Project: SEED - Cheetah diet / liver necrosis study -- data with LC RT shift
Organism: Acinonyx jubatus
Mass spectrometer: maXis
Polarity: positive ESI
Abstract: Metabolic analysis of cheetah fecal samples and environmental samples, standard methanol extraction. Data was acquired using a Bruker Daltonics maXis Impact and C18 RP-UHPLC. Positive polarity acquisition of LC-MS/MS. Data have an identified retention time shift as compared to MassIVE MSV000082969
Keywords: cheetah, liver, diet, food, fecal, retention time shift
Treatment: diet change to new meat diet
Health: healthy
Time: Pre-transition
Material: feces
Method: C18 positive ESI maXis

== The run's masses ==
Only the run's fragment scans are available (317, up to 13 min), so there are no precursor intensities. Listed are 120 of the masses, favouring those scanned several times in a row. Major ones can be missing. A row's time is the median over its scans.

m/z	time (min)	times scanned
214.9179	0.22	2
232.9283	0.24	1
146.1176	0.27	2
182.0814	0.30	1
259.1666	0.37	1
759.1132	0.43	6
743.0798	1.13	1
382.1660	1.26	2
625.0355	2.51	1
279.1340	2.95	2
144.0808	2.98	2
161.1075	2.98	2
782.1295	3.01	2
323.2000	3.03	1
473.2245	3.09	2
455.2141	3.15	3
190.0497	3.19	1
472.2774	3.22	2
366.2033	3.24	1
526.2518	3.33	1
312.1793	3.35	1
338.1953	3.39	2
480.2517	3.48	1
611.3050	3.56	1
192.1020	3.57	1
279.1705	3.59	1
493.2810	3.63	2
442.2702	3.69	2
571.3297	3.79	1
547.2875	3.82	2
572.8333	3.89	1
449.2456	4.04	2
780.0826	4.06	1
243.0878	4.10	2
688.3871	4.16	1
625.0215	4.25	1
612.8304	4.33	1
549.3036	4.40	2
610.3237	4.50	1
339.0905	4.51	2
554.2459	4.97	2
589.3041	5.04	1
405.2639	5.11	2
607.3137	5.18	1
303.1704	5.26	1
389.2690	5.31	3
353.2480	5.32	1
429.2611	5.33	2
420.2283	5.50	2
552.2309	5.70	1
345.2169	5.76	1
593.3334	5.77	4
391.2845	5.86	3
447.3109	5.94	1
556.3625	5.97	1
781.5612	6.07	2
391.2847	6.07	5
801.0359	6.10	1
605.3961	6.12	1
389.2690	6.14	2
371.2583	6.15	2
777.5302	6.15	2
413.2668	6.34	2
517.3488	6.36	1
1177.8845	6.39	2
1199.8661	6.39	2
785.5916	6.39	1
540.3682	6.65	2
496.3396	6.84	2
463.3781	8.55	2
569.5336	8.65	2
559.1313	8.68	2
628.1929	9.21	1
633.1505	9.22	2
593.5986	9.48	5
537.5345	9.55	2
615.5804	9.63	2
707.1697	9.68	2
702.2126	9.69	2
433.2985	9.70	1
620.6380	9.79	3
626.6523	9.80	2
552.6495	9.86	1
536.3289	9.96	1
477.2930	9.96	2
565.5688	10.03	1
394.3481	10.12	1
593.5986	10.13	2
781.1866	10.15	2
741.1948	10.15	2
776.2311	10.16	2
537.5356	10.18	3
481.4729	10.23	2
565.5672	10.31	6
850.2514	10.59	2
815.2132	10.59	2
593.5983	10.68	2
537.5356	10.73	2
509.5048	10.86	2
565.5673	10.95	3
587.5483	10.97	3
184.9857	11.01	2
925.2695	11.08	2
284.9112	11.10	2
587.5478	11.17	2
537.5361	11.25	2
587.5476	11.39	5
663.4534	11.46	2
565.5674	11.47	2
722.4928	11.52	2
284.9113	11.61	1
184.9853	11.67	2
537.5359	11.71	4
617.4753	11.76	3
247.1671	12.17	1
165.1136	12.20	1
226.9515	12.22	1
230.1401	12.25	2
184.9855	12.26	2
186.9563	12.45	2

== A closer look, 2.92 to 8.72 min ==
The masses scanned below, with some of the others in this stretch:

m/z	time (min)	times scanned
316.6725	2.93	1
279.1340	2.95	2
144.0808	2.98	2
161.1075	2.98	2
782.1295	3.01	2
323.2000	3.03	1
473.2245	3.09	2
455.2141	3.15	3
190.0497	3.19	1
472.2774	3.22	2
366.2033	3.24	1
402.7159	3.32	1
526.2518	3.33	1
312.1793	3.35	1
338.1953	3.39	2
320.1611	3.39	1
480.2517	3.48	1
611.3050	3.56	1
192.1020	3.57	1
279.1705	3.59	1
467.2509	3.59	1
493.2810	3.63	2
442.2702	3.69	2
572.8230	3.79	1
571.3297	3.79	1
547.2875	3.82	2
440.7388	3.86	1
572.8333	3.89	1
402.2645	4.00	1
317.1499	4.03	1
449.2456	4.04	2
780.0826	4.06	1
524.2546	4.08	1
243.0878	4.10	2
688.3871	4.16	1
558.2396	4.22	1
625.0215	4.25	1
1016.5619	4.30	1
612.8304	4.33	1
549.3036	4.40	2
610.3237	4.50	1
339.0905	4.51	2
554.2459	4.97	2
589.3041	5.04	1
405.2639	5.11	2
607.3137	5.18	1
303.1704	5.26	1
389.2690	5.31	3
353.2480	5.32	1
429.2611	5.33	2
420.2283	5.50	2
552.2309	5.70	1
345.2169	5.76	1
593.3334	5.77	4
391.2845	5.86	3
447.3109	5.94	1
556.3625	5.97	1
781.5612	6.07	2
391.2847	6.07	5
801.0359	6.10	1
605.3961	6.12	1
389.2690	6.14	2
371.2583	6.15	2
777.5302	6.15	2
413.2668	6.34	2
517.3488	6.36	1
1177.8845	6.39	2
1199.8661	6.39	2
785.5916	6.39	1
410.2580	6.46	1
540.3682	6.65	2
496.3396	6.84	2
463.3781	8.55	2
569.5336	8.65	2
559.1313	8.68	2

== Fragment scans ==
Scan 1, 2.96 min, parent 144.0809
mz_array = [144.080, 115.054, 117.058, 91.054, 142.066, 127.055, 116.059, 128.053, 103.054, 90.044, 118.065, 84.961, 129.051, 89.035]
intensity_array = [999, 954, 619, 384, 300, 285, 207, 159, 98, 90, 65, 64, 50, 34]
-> Fragments: 127.055 C10H7+, 115.054 C9H7+, 103.054 C8H7+, 91.054 C7H7+. The ion is C10H10N+. Likely class: Indoles and derivatives.

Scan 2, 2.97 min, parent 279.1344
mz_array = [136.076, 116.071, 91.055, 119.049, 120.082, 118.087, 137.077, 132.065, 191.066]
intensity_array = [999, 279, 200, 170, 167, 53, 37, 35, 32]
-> Fragments: 136.076 C8H10NO+, 120.082 C8H10N+, 119.049 C8H7O+, 118.087 C5H12NO2+, 116.071 C5H10NO2+, 91.055 C7H7+. tyrosyl-proline, NC(Cc1ccc(O)cc1)C(=O)N1CCCC1C(=O)O or a close isomer (C14H18N2O4, [M+H]+).

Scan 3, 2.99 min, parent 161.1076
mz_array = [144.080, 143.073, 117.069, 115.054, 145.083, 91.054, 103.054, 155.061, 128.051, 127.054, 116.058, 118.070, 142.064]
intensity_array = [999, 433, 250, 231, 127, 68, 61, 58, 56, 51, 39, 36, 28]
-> Assigned ions: 144.080 C10H10N+, 117.069 C9H9+, 115.054 C9H7+, 103.054 C8H7+, 91.054 C7H7+. [M+H]+ of C10H12N2, probably Tryptamine, NCCc1c[nH]c2ccccc12. Likely class: Indoles and derivatives.
Possible structures for C10H12N2 [M+H]+ (probability): Tryptamine, NCCc1c[nH]c2ccccc12 0.83 | other 0.17

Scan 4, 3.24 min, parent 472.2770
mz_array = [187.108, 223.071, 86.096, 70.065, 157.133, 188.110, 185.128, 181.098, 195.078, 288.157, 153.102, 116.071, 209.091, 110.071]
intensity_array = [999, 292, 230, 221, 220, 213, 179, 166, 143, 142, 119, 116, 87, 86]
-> C21H38N5O7+; most likely C21H37N5O7 as [M+H]+. No structure assigned.
Possible structures for C21H37N5O7 [M+H]+ (probability): CC(C)CC(N)C(=O)NC(C)C(=O)NC(C(=O)N1CCCC1C(=O)NC(C)C(=O)O)C(C)O (in silico) 0.08 | CCC(C)C(N)C(=O)NC(C)C(=O)NC(C(=O)N1CCCC1C(=O)NC(C)C(=O)O)C(C)O (in silico) 0.03 | other 0.89

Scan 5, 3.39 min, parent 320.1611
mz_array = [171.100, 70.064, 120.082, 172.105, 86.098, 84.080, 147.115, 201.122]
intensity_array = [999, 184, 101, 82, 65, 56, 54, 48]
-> Assigned ions: 120.082 C8H10N+, 70.064 C4H8N+. [M+H]+ of C16H21N3O4; a weak lead is Pro-Phe-Gly, O=C(O)CNC(=O)C(Cc1ccccc1)NC(=O)C1CCCN1 or something close to it.

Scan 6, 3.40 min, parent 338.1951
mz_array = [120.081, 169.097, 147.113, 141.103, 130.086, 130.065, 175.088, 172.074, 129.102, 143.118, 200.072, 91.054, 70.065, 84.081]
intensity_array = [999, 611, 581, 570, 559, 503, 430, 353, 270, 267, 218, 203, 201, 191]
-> Low-mass fragments fit 147.113 C6H15N2O2+, 143.118 C7H15N2O+, 130.065 C9H8N+, 129.102 C6H13N2O+, 120.081 C8H10N+. Often a marker: 130.065 (indole methylene), 120.081 (phenylalanine immonium); isomers are possible.

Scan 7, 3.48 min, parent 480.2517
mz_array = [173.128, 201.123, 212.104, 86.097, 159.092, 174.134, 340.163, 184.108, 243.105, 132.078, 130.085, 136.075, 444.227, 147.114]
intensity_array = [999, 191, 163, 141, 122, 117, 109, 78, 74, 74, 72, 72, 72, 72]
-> Low-mass fragments fit 159.092 C10H11N2+, 86.097 C5H12N+.

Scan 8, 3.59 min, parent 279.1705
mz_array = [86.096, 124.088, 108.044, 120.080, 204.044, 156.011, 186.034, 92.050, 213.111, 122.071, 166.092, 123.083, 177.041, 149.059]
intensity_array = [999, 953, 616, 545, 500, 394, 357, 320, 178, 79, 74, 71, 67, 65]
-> [M+H]+ of C15H22N2O3; a weak lead is H-Ile-Phe, CCC(C)C(N)C(=O)NC(Cc1ccccc1)C(=O)O or something close to it. Likely class: Carboxylic acids and derivatives.
Possible structures for C15H22N2O3 [M+H]+ (probability): H-Ile-Phe, CCC(C)C(N)C(=O)NC(Cc1ccccc1)C(=O)O 0.27 | H-Leu-Phe-OH, CC(C)CC(N)C(=O)NC(Cc1ccccc1)C(=O)O 0.07 | other 0.66

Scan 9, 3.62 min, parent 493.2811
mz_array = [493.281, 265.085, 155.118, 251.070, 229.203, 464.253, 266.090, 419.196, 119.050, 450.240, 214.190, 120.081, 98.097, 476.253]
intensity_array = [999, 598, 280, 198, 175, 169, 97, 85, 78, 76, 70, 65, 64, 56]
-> [M+H]+ of C28H36N4O4; a weak lead is O=C1C2c3cc(ccc3OC2c2ccc(O)cc2)C2CC(O)=NCCCN1CCCCNCCCN2 or something close to it.
Possible structures for C28H36N4O4 [M+H]+ (probability): O=C1C2c3cc(ccc3OC2c2ccc(O)cc2)C2CC(O)=NCCCN1CCCCNCCCN2 0.35 | O=C1CC2NCCCNCCCCN(CCCN1)C(=O)C=Cc1ccc(O)c(c1)Oc1ccc2cc1 0.12 | O=C1CC2NCCCNCCCCN(CCCN1)C(=O)C1c3c(cccc32)OC1c1ccc(O)cc1 0.11 | O=C1CC2NCCCCNCCCN(CCCN1)C(=O)C1c3cc2ccc3OC1c1ccc(O)cc1 0.06 | other 0.36

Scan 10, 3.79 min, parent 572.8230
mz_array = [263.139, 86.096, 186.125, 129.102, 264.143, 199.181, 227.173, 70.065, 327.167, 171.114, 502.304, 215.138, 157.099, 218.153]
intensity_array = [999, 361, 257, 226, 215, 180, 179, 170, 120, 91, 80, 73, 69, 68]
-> Low-mass fragments fit 129.102 C6H13N2O+, 86.096 C5H12N+, 70.065 C4H8N+. Often a marker: 86.096 (leucine or isoleucine immonium), 70.065 (proline immonium); isomers are possible.

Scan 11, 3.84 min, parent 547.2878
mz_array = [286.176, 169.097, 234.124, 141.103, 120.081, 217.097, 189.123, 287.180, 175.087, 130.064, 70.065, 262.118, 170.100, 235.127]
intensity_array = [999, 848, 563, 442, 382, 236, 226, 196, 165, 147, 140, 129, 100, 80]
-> C26H39N6O7+; most likely C26H38N6O7 as [M+H]+. No structure assigned. Likely class: Polypeptides.
Possible structures for C26H38N6O7 [M+H]+ (probability): CC(NC(=O)C1CCCN1C(=O)C(Cc1ccccc1)NC(=O)C(N)CC(N)=O)C(=O)NC(C(=O)O)C(C)C (in silico) 0.23 | other 0.77

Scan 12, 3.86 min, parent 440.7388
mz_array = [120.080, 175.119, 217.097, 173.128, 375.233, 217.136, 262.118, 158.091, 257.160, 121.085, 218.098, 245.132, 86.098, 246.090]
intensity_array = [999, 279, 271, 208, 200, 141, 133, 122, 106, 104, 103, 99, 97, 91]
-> Low-mass fragments fit 173.128 C8H17N2O2+, 120.080 C8H10N+. Often a marker: 120.080 (phenylalanine immonium); isomers are possible.

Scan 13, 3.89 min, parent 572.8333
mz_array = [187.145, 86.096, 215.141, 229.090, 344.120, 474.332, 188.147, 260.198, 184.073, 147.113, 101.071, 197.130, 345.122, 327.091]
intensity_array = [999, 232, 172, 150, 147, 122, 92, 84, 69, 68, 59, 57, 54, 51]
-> Low-mass fragments fit 147.113 C6H15N2O2+, 101.071 C4H9N2O+, 86.096 C5H12N+.

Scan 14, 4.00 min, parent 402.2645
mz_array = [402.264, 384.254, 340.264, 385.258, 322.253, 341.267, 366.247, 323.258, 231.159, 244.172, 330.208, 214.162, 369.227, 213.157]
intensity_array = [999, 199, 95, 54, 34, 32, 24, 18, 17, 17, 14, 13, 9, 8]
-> C24H36NO4+; most likely C24H35NO4 as [M+H]+. No structure assigned. A better scan would help confirm this.
Possible structures for C24H35NO4 [M+H]+ (probability): Aspochalasin D, CC1=CC2C=C(C)C(C)C3C(CC(C)C)N=C(O)C23C(=O)C=CC(O)C(O)CC1 0.05 | Aspergillin PZ, CC1=CC2C3C(CC(=O)C24C(=O)NC(CC(C)C)C4C1C)C1OC3(C)CCC1O 0.03 | Aspochalasin M, CC1=CC2C=C(C)C(C)C3C(CC(C)C)NC(=O)C23C(=O)CCC(O)C(=O)CC1 0.03 | other 0.89

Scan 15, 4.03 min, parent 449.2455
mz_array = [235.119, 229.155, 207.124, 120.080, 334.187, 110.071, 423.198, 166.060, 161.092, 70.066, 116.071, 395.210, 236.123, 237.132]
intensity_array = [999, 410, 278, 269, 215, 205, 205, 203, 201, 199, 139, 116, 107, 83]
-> Likely magnesium adduct ion: MgC17H37N4O8+.

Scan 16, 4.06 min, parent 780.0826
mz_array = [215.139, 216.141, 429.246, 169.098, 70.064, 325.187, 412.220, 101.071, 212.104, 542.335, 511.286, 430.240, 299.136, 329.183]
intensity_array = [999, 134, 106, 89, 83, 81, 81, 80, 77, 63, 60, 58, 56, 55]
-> Low-mass fragments fit 101.071 C4H9N2O+, 70.064 C4H8N+.

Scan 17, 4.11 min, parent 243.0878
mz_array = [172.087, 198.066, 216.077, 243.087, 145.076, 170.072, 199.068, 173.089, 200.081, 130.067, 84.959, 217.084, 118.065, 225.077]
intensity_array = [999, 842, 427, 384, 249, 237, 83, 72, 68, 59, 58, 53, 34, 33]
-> Putatively lumichrome (C12H10N4O2, [M+H]+): Cc1cc2nc3[nH]c(=O)[nH]c(=O)c3nc2cc1C Regioisomers cannot be ruled out by MS2.

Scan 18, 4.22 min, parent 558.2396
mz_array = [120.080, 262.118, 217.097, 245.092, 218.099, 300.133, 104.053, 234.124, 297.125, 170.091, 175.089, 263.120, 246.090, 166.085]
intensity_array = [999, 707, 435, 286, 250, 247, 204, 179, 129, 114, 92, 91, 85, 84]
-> Fragments: 300.133 C8H22N5O5S+, 262.118 C13H16N3O3+, 218.099 C13H16NS+, 217.097 C12H13N2O2+, 120.080 C8H10N+, 104.053 C4H10NS+. Likely CSCCC(NC(=O)C(CC(N)=O)NC(=O)C(N)Cc1ccccc1)C(=O)NC(Cc1ccccc1)C(=O)O or a close isomer (C27H35N5O6S, [M+H]+). Likely class: Polypeptides.

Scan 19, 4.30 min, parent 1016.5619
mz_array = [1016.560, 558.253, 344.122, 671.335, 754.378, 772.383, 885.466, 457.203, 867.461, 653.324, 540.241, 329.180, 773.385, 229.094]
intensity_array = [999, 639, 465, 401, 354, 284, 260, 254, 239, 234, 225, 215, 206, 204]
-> Ion formula probably C44H78N11O16+.

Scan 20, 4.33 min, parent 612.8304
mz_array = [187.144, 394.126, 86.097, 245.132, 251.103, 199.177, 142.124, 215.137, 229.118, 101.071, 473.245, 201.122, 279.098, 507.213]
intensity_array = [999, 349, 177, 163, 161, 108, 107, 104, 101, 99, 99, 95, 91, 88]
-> Low-mass fragments fit 101.071 C4H9N2O+, 86.097 C5H12N+. Often a marker: 86.097 (leucine or isoleucine immonium); isomers are possible.

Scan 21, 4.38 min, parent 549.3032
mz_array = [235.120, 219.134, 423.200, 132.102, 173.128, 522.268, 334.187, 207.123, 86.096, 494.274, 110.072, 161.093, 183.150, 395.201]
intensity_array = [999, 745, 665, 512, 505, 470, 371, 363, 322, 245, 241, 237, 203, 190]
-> Low-mass fragments fit 173.128 C8H17N2O2+, 132.102 C6H14NO2+, 110.072 C5H8N3+, 86.096 C5H12N+. Often a marker: 110.072 (histidine immonium), 86.096 (leucine or isoleucine immonium); isomers are possible.

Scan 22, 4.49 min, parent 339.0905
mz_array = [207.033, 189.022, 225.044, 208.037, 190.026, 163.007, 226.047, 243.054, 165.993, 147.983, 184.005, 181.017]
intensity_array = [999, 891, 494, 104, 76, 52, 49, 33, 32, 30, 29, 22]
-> Likely siloxane background ion.

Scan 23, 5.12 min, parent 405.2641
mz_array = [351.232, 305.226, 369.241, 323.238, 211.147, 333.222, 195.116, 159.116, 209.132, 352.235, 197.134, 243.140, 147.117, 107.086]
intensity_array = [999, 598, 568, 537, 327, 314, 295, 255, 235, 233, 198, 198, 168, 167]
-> Assigned ions: 369.241 C24H33O3+, 351.232 C24H31O2+, 305.226 C23H29+. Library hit: 3a-7,12-diketo-cholanic-acid; C24H36O5; [M+H]+; CC(CCC(=O)O)C1CCC2C3C(=O)CC4CC(O)CCC4(C)C3CC(=O)C12C. Belongs to Steroids and steroid derivatives.

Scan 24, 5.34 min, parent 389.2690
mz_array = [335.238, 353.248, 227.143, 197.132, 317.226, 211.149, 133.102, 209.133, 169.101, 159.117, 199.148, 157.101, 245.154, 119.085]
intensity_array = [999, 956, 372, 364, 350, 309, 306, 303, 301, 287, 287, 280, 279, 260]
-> The ion is C24H37O4+.
Possible structures (probability): 3-Dehydrocholic acid, CC(CCC(=O)O)C1CCC2C3C(O)CC4CC(=O)CCC4(C)C3CC(O)C12C as [M+H-H2O]+ 0.15 | 3,12-Diketocholanic acid, CC(CCC(=O)O)C1CCC2C3CCC4CC(=O)CCC4(C)C3CC(=O)C12C as [M+H]+ 0.07 | CC(CCC(=O)O)C1CCC2C3C(O)CC4(O)CC(O)CCC4(C)C3CC(O)C12C as [M+H-2H2O]+ 0.05 | CC(CCC(=O)O)C1CCC2C3C(O)C(O)C4CC(O)CCC4(C)C3CC(O)C12C as [M+H-2H2O]+ 0.04 | 1beta-Hydroxycholic acid, CC(CCC(=O)O)C1CCC2C3C(O)CC4CC(O)CC(O)C4(C)C3CC(O)C12C as [M+H-2H2O]+ 0.04 | other 0.65

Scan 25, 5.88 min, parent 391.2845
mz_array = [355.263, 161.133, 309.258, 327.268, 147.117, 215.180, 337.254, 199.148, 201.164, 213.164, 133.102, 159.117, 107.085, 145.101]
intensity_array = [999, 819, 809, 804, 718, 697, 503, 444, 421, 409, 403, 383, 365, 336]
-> Neutral losses: H4O2 (two waters) to 355.263. Putatively 12-Ketolithocholic acid (C24H38O4, [M+H]+): CC(CCC(=O)O)C1CCC2C3CCC4CC(O)CCC4(C)C3CC(=O)C12C

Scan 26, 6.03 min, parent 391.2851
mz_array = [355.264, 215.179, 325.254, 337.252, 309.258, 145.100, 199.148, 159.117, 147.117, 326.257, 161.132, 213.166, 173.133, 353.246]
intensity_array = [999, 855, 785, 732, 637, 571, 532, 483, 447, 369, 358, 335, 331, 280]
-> The ion is C24H39O4+. Likely class: Steroids and steroid derivatives.

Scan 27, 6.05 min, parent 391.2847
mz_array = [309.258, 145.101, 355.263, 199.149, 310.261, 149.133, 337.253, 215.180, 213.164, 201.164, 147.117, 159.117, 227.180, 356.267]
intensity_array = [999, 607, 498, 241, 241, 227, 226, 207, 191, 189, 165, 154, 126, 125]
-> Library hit: 12-Ketolithocholic acid; C24H38O4; [M+H]+; CC(CCC(=O)O)C1CCC2C3CCC4CC(O)CCC4(C)C3CC(=O)C12C.

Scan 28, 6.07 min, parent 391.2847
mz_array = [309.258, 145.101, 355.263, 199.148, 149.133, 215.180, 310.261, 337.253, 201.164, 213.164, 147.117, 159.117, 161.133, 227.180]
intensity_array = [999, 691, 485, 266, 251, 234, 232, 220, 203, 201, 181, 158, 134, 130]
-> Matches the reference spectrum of 12-Ketolithocholic acid. Formula C24H38O4, ion [M+H]+, structure CC(CCC(=O)O)C1CCC2C3CCC4CC(O)CCC4(C)C3CC(=O)C12C. No standard was run, so an isomer is possible.

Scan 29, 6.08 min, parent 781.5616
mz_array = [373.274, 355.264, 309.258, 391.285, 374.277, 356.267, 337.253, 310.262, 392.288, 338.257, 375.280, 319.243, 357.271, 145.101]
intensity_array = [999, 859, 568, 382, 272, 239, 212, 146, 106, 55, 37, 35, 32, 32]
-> Comes out with scan 27, and together they fit one molecule, C24H38O4, as [M+H]+ there and [2M+H]+ here. The ion is then C48H77O8+.

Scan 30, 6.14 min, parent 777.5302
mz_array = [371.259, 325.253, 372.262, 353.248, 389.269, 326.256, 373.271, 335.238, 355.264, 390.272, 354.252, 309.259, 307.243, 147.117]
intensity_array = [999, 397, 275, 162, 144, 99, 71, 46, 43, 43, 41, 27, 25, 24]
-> The ion is C48H73O8+. Likely class: Steroids and steroid derivatives.

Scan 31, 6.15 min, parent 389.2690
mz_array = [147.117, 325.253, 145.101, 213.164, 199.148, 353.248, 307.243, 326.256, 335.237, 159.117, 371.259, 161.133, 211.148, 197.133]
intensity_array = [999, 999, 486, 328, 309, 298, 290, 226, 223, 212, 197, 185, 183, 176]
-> The ion is C24H37O4+. Likely class: Steroids and steroid derivatives.

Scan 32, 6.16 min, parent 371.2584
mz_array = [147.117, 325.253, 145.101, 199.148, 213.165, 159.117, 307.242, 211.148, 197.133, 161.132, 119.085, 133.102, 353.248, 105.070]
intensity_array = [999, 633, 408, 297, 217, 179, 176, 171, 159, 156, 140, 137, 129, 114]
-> The ion is C24H35O3+. Likely class: Steroids and steroid derivatives.

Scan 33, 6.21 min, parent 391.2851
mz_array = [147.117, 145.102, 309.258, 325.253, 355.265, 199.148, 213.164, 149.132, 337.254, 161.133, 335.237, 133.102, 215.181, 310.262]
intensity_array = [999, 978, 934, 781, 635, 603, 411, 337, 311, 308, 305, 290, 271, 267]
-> Fragment formulas: 147.117 C11H15+, 145.102 C11H13+. [M+H]+ of C24H38O4. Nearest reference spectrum 12-Ketolithocholic acid, CC(CCC(=O)O)C1CCC2C3CCC4CC(O)CCC4(C)C3CC(=O)C12C; the fit is partial, so an isomer is as likely. (Lipids and lipid-like molecules / Steroids and steroid derivatives)

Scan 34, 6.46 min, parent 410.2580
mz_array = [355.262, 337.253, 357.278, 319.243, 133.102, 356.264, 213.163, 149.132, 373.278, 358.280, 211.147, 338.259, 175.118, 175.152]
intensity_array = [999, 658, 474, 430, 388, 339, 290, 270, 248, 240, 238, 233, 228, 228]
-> Low-mass fragments fit 149.132 C11H17+, 133.102 C10H13+.

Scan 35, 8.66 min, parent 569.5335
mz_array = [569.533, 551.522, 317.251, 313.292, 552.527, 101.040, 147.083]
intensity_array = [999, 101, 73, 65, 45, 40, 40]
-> Likely inorganic or metal-containing ion. A better scan would help confirm this.

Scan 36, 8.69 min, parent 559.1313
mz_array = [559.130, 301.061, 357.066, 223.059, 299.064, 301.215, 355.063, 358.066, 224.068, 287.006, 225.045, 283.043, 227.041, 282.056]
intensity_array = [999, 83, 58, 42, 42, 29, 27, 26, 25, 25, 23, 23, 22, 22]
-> Likely siloxane background ion. A better scan would help confirm this.

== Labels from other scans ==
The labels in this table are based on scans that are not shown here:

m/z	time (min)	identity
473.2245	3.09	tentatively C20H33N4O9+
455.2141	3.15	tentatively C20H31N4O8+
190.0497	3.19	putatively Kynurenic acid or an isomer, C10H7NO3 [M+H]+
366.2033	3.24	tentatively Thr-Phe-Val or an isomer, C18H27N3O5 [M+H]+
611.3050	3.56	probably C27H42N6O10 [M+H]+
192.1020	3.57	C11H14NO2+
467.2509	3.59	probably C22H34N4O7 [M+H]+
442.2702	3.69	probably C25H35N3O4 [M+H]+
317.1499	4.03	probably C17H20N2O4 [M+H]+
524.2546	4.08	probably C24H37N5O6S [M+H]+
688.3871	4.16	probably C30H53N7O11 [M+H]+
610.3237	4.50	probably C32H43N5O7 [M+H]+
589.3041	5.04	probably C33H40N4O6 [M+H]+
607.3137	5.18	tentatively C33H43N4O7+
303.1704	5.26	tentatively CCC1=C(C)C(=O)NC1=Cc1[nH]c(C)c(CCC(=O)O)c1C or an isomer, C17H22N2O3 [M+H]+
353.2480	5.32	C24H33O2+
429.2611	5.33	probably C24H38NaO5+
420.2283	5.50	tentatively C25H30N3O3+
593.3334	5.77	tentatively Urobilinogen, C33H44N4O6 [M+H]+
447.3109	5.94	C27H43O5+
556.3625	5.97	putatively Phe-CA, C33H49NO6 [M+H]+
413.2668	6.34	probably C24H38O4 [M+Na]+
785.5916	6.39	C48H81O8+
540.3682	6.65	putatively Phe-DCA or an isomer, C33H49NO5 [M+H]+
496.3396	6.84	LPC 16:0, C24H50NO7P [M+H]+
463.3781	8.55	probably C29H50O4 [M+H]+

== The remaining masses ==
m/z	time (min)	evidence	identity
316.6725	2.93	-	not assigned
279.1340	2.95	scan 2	tyrosyl-proline or an isomer, C14H18N2O4 [M+H]+
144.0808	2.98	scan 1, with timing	probably [M+H-NH3]+ of the molecule that gives 161.1075 (likely Tryptamine)
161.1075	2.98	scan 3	likely Tryptamine, C10H12N2 [M+H]+
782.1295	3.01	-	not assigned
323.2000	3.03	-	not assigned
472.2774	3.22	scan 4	probably C21H37N5O7 [M+H]+
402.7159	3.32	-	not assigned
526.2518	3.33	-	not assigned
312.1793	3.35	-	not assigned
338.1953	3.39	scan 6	not assigned
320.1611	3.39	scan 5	tentatively Pro-Phe-Gly or an isomer, C16H21N3O4 [M+H]+
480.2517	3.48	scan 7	not assigned
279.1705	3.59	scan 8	tentatively H-Ile-Phe or an isomer, C15H22N2O3 [M+H]+
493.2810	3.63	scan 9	tentatively O=C1C2c3cc(ccc3OC2c2ccc(O)cc2)C2CC(O)=NCCCN1CCCCNCCCN2 or an isomer, C28H36N4O4 [M+H]+
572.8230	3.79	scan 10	not assigned
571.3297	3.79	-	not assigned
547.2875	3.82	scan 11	probably C26H38N6O7 [M+H]+
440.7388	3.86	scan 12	not assigned
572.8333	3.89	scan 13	not assigned
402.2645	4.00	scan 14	probably C24H35NO4 [M+H]+
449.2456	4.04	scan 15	probably a magnesium adduct ion
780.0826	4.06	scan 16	not assigned
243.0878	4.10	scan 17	putatively lumichrome, C12H10N4O2 [M+H]+
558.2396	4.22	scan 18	likely CSCCC(NC(=O)C(CC(N)=O)NC(=O)C(N)Cc1ccccc1)C(=O)NC(Cc1ccccc1)C(=O)O or an isomer, C27H35N5O6S [M+H]+
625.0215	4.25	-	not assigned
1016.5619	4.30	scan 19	tentatively C44H78N11O16+
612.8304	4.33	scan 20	not assigned
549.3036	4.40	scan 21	not assigned
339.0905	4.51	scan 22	probably a siloxane background ion
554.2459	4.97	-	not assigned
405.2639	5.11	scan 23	putatively 3a-7,12-diketo-cholanic-acid, C24H36O5 [M+H]+
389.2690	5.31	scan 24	C24H37O4+
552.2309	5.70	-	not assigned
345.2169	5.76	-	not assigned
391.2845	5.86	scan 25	putatively 12-Ketolithocholic acid, C24H38O4 [M+H]+
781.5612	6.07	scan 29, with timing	probably [2M+H]+ of the molecule that gives 391.2847 (putatively 12-Ketolithocholic acid)
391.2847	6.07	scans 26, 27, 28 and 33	putatively 12-Ketolithocholic acid, C24H38O4 [M+H]+
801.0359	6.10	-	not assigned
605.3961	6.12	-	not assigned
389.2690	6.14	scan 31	C24H37O4+
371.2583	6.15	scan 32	C24H35O3+
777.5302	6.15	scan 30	C48H73O8+
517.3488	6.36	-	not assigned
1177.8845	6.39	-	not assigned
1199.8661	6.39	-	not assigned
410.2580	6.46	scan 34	not assigned
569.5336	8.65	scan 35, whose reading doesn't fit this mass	not assigned
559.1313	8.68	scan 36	probably a siloxane background ion

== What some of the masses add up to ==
- At 2.98 min, 2 masses probably come from one molecule, likely Tryptamine (C10H12N2): 161.1075 [M+H]+ and 144.0808 [M+H-NH3]+.
- At 6.07 min, 2 masses probably come from one molecule, putatively 12-Ketolithocholic acid (C24H38O4): 391.2847 [M+H]+ and 781.5612 [2M+H]+.